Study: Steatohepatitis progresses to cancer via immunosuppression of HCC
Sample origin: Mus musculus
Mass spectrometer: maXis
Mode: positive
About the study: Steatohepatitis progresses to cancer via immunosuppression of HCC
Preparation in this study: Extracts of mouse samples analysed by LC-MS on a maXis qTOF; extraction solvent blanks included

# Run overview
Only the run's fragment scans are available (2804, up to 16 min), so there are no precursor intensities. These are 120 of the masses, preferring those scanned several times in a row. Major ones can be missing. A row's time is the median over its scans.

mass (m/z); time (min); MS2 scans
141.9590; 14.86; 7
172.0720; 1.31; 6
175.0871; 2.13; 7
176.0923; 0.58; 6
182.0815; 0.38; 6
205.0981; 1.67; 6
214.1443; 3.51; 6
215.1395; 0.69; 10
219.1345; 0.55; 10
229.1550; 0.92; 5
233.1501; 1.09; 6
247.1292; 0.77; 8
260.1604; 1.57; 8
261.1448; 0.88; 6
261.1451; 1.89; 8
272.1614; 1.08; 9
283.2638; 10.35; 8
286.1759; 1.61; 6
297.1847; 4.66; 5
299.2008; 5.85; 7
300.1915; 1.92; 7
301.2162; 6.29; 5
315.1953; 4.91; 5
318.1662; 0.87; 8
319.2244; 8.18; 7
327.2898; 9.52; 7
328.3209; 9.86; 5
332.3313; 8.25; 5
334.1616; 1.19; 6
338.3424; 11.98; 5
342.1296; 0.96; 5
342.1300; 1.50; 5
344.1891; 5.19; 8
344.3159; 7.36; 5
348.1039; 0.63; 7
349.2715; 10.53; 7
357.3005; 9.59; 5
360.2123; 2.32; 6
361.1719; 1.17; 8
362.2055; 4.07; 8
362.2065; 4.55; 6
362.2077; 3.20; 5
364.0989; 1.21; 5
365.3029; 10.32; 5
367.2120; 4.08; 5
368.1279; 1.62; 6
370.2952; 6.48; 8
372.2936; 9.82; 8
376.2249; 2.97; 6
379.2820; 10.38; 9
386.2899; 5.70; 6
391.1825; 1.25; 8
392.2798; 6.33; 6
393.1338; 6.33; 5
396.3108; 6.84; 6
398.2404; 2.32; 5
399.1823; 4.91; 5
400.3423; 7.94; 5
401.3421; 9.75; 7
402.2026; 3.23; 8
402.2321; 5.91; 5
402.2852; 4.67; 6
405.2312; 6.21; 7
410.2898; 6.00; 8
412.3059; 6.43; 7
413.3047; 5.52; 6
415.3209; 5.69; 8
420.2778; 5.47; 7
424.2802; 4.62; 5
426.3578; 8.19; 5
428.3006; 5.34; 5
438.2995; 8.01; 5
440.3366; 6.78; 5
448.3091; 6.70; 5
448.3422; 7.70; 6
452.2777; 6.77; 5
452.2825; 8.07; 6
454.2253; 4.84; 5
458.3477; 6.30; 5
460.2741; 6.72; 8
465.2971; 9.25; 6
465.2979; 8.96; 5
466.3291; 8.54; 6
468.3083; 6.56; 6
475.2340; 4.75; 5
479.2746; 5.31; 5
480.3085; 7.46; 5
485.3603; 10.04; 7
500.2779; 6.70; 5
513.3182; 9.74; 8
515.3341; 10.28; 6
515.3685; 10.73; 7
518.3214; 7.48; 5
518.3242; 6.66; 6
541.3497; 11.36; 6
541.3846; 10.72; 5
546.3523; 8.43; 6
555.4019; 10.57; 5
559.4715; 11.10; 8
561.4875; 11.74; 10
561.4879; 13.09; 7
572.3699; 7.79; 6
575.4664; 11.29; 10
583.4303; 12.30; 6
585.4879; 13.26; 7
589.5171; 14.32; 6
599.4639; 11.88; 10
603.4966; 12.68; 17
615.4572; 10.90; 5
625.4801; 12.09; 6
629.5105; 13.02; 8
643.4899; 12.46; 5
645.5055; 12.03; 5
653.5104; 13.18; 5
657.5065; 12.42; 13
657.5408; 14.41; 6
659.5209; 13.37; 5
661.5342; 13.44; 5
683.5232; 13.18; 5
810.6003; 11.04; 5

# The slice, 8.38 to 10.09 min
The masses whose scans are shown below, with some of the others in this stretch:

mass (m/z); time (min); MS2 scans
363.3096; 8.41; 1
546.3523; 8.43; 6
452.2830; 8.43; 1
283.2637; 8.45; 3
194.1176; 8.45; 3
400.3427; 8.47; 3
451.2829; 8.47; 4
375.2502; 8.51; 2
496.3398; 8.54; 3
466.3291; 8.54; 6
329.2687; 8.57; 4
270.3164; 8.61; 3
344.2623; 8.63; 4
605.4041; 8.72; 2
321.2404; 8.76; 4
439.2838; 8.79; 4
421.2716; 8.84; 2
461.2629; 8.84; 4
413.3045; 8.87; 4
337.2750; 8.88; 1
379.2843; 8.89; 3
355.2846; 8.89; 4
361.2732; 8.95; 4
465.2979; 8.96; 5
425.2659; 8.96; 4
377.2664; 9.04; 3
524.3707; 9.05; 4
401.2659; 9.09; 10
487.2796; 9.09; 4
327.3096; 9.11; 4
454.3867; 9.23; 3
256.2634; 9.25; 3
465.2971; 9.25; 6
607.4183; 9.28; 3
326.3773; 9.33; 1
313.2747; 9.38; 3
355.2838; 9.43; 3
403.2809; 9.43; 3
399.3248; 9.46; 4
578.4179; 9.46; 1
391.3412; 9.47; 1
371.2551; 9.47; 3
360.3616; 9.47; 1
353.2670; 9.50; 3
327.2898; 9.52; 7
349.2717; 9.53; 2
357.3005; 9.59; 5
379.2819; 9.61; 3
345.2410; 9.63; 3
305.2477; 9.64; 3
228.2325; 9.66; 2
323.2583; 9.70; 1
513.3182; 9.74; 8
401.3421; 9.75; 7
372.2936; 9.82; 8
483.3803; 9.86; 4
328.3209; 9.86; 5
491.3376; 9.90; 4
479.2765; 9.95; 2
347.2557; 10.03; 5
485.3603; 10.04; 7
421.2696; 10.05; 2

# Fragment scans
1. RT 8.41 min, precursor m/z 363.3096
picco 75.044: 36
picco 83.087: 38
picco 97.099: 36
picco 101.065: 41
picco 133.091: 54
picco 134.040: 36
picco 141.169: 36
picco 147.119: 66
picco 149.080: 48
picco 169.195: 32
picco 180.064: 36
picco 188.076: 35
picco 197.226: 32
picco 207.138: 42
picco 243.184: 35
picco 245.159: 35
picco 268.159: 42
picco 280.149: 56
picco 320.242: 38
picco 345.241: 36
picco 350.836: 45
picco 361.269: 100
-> The ion is C20H43O5+. A better scan would help confirm this.

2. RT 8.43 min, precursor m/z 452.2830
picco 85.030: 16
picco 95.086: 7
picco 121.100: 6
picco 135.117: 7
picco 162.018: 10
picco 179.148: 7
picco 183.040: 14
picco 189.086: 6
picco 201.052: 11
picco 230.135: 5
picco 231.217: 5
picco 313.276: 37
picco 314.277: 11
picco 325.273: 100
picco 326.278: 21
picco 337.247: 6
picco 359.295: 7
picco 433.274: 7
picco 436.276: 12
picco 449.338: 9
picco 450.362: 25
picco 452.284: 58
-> Ion formula probably C25H42NO4S+. A better scan would help confirm this. (p = 0.73).
Candidates for C25H41NO4S [M+H]+, with the chance of each:
- CC(=O)NC(CS(=O)CC=C(C)CCC=C(C)CCC=C(C)CCC=C(C)C)C(=O)O: 34%
- other: 66%
Assigned peaks:
- m/z 95.086 C7H11+
- m/z 135.117 C10H15+
- m/z 313.276 C22H35N+•
- m/z 325.273 C20H37O3+
- m/z 359.295 C24H39O2+ (CH3NO2S lost)
- m/z 452.284 C25H42NO4S+ (precursor)

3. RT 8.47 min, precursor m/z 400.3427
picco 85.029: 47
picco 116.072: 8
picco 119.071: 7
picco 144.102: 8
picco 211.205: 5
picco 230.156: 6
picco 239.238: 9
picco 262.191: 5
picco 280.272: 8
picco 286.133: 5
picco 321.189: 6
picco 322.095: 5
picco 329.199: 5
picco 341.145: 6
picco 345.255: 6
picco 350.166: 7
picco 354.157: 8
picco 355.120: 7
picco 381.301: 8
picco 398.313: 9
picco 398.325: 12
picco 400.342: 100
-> The ion is C23H46NO4+.

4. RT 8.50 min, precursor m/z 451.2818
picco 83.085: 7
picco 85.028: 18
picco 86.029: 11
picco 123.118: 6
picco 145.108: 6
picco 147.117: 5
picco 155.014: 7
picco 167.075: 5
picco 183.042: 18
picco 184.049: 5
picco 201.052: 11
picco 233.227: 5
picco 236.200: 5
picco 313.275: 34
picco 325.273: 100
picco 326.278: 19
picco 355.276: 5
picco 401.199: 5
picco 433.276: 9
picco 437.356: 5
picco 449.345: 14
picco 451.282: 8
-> Ion formula probably C22H44O7P+. (p = 0.60).
Assigned peaks:
- m/z 83.085 C6H11+
- m/z 85.028 C4H5O2+
- m/z 147.117 C11H15+
- m/z 183.042 C5H12O5P+
- m/z 201.052 C5H14O6P+
- m/z 233.227 C17H29+
- m/z 313.275 C19H37O3+
- m/z 325.273 C20H37O3+
- m/z 451.282 C22H44O7P+ (precursor)

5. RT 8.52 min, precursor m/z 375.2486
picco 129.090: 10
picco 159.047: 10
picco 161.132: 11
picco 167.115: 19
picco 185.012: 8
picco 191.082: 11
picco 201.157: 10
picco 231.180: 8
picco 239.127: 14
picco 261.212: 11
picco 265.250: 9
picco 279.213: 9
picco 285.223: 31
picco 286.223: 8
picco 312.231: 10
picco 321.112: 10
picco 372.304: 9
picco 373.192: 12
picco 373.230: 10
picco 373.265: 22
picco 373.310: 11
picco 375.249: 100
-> Ion formula probably C21H36NaO4+. A better scan would help confirm this.

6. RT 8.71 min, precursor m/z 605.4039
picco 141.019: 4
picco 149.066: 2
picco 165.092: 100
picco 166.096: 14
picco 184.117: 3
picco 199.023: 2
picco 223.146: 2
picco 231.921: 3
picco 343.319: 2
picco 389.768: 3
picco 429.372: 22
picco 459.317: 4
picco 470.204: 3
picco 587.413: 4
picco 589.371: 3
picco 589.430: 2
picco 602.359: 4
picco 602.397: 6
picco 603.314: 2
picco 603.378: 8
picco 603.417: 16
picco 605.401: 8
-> Ion C35H57O8+, likely [M+H]+ of C35H56O8; structure open. A better scan would help confirm this. (p = 0.74).
Assigned peaks:
- m/z 141.019 C6H5O4+
- m/z 165.092 C10H13O2+
- m/z 429.372 C29H49O2+
- m/z 605.401 C35H57O8+ (precursor)

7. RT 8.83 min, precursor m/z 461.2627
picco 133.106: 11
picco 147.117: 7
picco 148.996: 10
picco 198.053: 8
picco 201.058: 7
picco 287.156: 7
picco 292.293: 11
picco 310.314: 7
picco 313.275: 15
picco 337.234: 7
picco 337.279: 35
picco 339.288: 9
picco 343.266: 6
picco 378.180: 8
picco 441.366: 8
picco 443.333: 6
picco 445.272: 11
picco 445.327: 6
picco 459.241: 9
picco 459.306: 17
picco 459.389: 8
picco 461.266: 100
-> The ion is C21H43NaO7P+. Another ion of the same compound would help confirm this.

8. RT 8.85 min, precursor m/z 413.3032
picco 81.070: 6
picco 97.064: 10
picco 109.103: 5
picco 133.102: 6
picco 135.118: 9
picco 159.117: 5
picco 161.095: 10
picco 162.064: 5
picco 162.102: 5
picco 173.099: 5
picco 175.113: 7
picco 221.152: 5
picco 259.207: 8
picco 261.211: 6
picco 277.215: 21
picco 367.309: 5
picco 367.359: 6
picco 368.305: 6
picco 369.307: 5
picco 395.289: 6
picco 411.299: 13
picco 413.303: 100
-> The ion is C27H41O3+. A better scan would help confirm this.

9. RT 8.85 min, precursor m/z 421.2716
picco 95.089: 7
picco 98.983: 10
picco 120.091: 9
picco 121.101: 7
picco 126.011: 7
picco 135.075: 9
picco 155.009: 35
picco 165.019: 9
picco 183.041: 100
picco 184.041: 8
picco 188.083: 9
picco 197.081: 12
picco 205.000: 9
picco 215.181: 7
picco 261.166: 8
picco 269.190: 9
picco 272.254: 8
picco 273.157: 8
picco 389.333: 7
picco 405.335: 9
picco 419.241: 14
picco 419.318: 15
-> Ion formula probably C21H42O6P+. Another ion of the same compound would help confirm this.

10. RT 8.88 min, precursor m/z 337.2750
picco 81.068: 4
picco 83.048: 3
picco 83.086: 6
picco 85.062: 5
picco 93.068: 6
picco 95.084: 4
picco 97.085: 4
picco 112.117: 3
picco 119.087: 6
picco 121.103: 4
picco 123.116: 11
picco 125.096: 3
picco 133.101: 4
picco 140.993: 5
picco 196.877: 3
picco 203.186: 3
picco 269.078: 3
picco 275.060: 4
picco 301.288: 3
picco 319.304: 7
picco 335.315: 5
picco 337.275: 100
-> Ion formula probably C21H37O3+. A better scan would help confirm this.

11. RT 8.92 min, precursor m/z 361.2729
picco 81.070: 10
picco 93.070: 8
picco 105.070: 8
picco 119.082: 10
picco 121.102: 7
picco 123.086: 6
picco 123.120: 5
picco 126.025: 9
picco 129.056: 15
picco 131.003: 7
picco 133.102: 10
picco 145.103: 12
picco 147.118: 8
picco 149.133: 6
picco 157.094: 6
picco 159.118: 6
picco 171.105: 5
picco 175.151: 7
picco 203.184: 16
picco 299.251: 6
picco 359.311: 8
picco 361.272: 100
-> By mass alone: 133.102 C10H13+, 121.102 C9H13+, 119.082 C4H11N2O2+, 105.070 C8H9+, 93.070 C7H9+, 81.070 C6H9+.

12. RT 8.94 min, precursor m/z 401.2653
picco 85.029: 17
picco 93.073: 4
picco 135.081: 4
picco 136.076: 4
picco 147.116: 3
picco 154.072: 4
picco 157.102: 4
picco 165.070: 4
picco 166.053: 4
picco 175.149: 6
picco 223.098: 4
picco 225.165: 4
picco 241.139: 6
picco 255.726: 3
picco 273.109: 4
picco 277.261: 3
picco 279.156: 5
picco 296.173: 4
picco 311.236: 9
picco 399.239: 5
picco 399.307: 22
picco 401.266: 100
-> Ion formula probably C23H38NaO4+. A better scan would help confirm this.

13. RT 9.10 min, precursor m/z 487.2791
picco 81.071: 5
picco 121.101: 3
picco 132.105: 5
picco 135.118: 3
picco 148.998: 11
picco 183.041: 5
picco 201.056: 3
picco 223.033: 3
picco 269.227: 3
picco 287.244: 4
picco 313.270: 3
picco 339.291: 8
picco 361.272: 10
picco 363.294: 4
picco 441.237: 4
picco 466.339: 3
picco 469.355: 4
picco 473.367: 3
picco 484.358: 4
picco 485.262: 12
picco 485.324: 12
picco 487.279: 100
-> Ion formula probably C23H45NaO7P+. Another ion of the same compound would help confirm this.

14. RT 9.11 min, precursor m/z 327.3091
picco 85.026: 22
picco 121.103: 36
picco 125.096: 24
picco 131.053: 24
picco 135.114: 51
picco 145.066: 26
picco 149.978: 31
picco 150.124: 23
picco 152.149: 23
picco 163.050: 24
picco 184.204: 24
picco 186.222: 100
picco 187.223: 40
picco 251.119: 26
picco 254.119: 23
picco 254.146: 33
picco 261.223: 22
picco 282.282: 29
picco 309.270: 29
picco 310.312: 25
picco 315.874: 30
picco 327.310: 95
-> By mass alone: 125.096 C8H13O+.

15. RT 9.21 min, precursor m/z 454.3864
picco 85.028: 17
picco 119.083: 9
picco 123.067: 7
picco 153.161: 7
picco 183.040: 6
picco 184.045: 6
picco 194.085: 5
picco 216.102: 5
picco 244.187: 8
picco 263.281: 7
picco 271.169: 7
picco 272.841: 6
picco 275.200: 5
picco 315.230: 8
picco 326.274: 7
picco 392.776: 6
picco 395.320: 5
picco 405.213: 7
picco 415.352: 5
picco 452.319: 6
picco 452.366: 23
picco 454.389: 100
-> Ion formula probably C27H52NO4+. A better scan would help confirm this.

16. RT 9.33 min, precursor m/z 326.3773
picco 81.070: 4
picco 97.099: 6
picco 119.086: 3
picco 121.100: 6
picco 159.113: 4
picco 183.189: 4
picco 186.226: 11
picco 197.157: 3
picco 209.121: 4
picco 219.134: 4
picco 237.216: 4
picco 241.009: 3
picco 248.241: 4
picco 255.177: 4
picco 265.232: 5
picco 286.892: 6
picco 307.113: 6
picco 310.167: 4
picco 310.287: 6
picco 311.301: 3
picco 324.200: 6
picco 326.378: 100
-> Ion formula probably C22H48N+. A better scan would help confirm this.

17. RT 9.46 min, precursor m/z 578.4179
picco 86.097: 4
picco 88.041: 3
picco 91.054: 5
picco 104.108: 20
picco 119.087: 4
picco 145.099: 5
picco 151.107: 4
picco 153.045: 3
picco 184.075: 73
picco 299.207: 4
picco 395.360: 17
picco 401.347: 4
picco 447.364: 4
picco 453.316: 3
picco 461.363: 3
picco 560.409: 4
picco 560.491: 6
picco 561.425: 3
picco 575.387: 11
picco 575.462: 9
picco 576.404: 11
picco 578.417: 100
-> Probably LPC 22:1, C30H60NO7P, as [M+H]+. (p = 0.75).
Assigned peaks:
- m/z 86.097 C5H12N+
- m/z 91.054 C7H7+
- m/z 184.075 C12H10NO+
- m/z 461.363 C29H49O4+
- m/z 560.409 C30H59NO6P+ (H2O lost)
- m/z 578.417 C30H61NO7P+ (precursor)

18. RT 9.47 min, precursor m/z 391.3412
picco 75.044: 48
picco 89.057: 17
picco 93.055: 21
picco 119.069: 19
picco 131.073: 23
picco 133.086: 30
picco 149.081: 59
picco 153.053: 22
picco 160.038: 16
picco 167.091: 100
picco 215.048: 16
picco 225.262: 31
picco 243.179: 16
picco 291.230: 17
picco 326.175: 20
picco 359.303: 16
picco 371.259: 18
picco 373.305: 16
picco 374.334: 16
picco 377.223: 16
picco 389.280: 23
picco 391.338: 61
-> Ion formula probably C22H47O5+.

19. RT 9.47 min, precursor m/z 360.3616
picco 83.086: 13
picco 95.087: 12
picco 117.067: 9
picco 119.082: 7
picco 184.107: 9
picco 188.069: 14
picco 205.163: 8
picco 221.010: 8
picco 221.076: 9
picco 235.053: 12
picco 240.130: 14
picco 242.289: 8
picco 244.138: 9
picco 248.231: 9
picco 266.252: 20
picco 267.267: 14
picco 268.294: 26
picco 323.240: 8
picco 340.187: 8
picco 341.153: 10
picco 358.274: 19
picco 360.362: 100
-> Ion formula probably C25H46N+.

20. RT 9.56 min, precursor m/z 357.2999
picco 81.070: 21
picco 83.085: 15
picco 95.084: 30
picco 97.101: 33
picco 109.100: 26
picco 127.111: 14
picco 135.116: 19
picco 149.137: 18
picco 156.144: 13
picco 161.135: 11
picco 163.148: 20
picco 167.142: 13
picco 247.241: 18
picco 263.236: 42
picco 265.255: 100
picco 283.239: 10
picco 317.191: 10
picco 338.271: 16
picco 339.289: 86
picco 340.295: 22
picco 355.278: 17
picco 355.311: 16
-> The ion is C21H41O4+.

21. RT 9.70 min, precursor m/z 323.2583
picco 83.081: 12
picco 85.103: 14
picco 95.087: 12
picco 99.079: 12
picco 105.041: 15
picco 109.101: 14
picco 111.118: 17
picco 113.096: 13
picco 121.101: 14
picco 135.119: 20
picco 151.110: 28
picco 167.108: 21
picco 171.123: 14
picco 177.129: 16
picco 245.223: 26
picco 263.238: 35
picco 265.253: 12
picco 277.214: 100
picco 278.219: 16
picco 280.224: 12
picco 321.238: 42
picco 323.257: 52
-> Ion formula probably C20H35O3+.

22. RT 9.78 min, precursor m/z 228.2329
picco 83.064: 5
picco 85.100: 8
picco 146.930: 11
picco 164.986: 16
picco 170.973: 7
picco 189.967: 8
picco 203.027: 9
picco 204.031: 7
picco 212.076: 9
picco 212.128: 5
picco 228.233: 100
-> Ion formula probably C14H30NO+. A better scan would help confirm this.

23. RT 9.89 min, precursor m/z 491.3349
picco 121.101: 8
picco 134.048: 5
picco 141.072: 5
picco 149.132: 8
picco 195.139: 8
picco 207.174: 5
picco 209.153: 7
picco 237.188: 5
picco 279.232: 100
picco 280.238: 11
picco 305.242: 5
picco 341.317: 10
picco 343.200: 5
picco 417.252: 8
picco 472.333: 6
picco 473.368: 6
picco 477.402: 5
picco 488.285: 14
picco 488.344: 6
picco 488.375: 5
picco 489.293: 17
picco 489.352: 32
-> Ion formula probably C29H47O6+. Another ion of the same compound would help confirm this. (p = 0.67).
Assigned peaks:
- m/z 121.101 C9H13+
- m/z 149.132 C11H17+
- m/z 195.139 C12H19O2+
- m/z 207.174 C14H23O+
- m/z 209.153 C13H21O2+
- m/z 279.232 C18H31O2+

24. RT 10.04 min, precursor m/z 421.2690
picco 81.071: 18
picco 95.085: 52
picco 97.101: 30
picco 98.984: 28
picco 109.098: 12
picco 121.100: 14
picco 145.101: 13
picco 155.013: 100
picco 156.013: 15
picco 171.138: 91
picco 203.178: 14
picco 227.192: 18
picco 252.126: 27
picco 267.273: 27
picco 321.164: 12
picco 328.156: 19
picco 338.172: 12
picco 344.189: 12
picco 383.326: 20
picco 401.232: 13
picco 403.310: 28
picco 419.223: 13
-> Ion formula probably C21H42O6P+. A better scan would help confirm this.

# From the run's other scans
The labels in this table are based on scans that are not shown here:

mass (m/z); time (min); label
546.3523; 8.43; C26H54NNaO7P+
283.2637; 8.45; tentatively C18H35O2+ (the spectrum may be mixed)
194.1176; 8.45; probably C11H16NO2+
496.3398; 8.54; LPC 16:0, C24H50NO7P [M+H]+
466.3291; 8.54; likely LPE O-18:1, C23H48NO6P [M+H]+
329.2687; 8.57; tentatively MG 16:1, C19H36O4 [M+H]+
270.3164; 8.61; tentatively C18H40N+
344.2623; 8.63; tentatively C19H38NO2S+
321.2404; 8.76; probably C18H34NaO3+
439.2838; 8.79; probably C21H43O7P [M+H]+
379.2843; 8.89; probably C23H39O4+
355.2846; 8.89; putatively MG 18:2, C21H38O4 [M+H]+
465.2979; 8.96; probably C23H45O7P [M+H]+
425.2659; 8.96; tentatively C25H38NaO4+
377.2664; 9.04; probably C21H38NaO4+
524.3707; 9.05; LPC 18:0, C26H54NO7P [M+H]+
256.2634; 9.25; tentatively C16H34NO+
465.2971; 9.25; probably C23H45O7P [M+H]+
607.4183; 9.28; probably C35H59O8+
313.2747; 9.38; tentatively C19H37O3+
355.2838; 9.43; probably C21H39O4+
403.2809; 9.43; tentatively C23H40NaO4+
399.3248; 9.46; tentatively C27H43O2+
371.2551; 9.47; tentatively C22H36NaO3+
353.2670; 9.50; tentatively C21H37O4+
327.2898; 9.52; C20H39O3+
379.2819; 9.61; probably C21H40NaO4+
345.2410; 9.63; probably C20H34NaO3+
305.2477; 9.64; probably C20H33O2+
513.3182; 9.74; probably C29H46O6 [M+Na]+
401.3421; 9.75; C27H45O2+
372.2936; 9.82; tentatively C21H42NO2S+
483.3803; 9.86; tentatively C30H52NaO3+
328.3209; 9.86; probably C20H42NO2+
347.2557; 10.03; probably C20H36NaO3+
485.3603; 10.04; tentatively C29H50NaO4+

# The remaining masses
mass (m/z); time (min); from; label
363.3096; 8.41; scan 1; probably C20H43O5+
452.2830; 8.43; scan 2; tentatively C25H42NO4S+
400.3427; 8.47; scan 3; probably C23H46NO4+
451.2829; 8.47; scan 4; tentatively C22H44O7P+
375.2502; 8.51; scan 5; tentatively C21H36NaO4+
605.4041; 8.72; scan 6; probably C35H56O8 [M+H]+
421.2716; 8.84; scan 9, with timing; probably [M+H-H2O]+ of the molecule that gives 439.2838 (C21H43O7P)
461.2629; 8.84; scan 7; probably C21H43NaO7P+
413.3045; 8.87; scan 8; probably C27H41O3+
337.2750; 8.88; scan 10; tentatively C21H37O3+
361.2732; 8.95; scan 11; unassigned
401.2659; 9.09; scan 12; tentatively C23H38NaO4+
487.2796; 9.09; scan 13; tentatively C23H45NaO7P+
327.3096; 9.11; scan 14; unassigned
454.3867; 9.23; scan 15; tentatively C27H52NO4+
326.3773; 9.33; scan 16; tentatively C22H48N+
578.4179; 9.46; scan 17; likely LPC 22:1, C30H60NO7P [M+H]+
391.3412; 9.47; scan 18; tentatively C22H47O5+
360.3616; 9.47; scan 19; tentatively C25H46N+
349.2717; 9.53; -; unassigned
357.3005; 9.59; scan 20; probably C21H41O4+
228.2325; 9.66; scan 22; tentatively C14H30NO+
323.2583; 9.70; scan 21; tentatively C20H35O3+
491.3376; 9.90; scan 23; tentatively C29H47O6+
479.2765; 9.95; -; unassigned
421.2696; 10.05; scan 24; tentatively C21H42O6P+

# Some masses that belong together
- At 8.79 min, 2 masses probably come from one molecule, C21H43O7P: 439.2838 [M+H]+ and 421.2716 [M+H-H2O]+.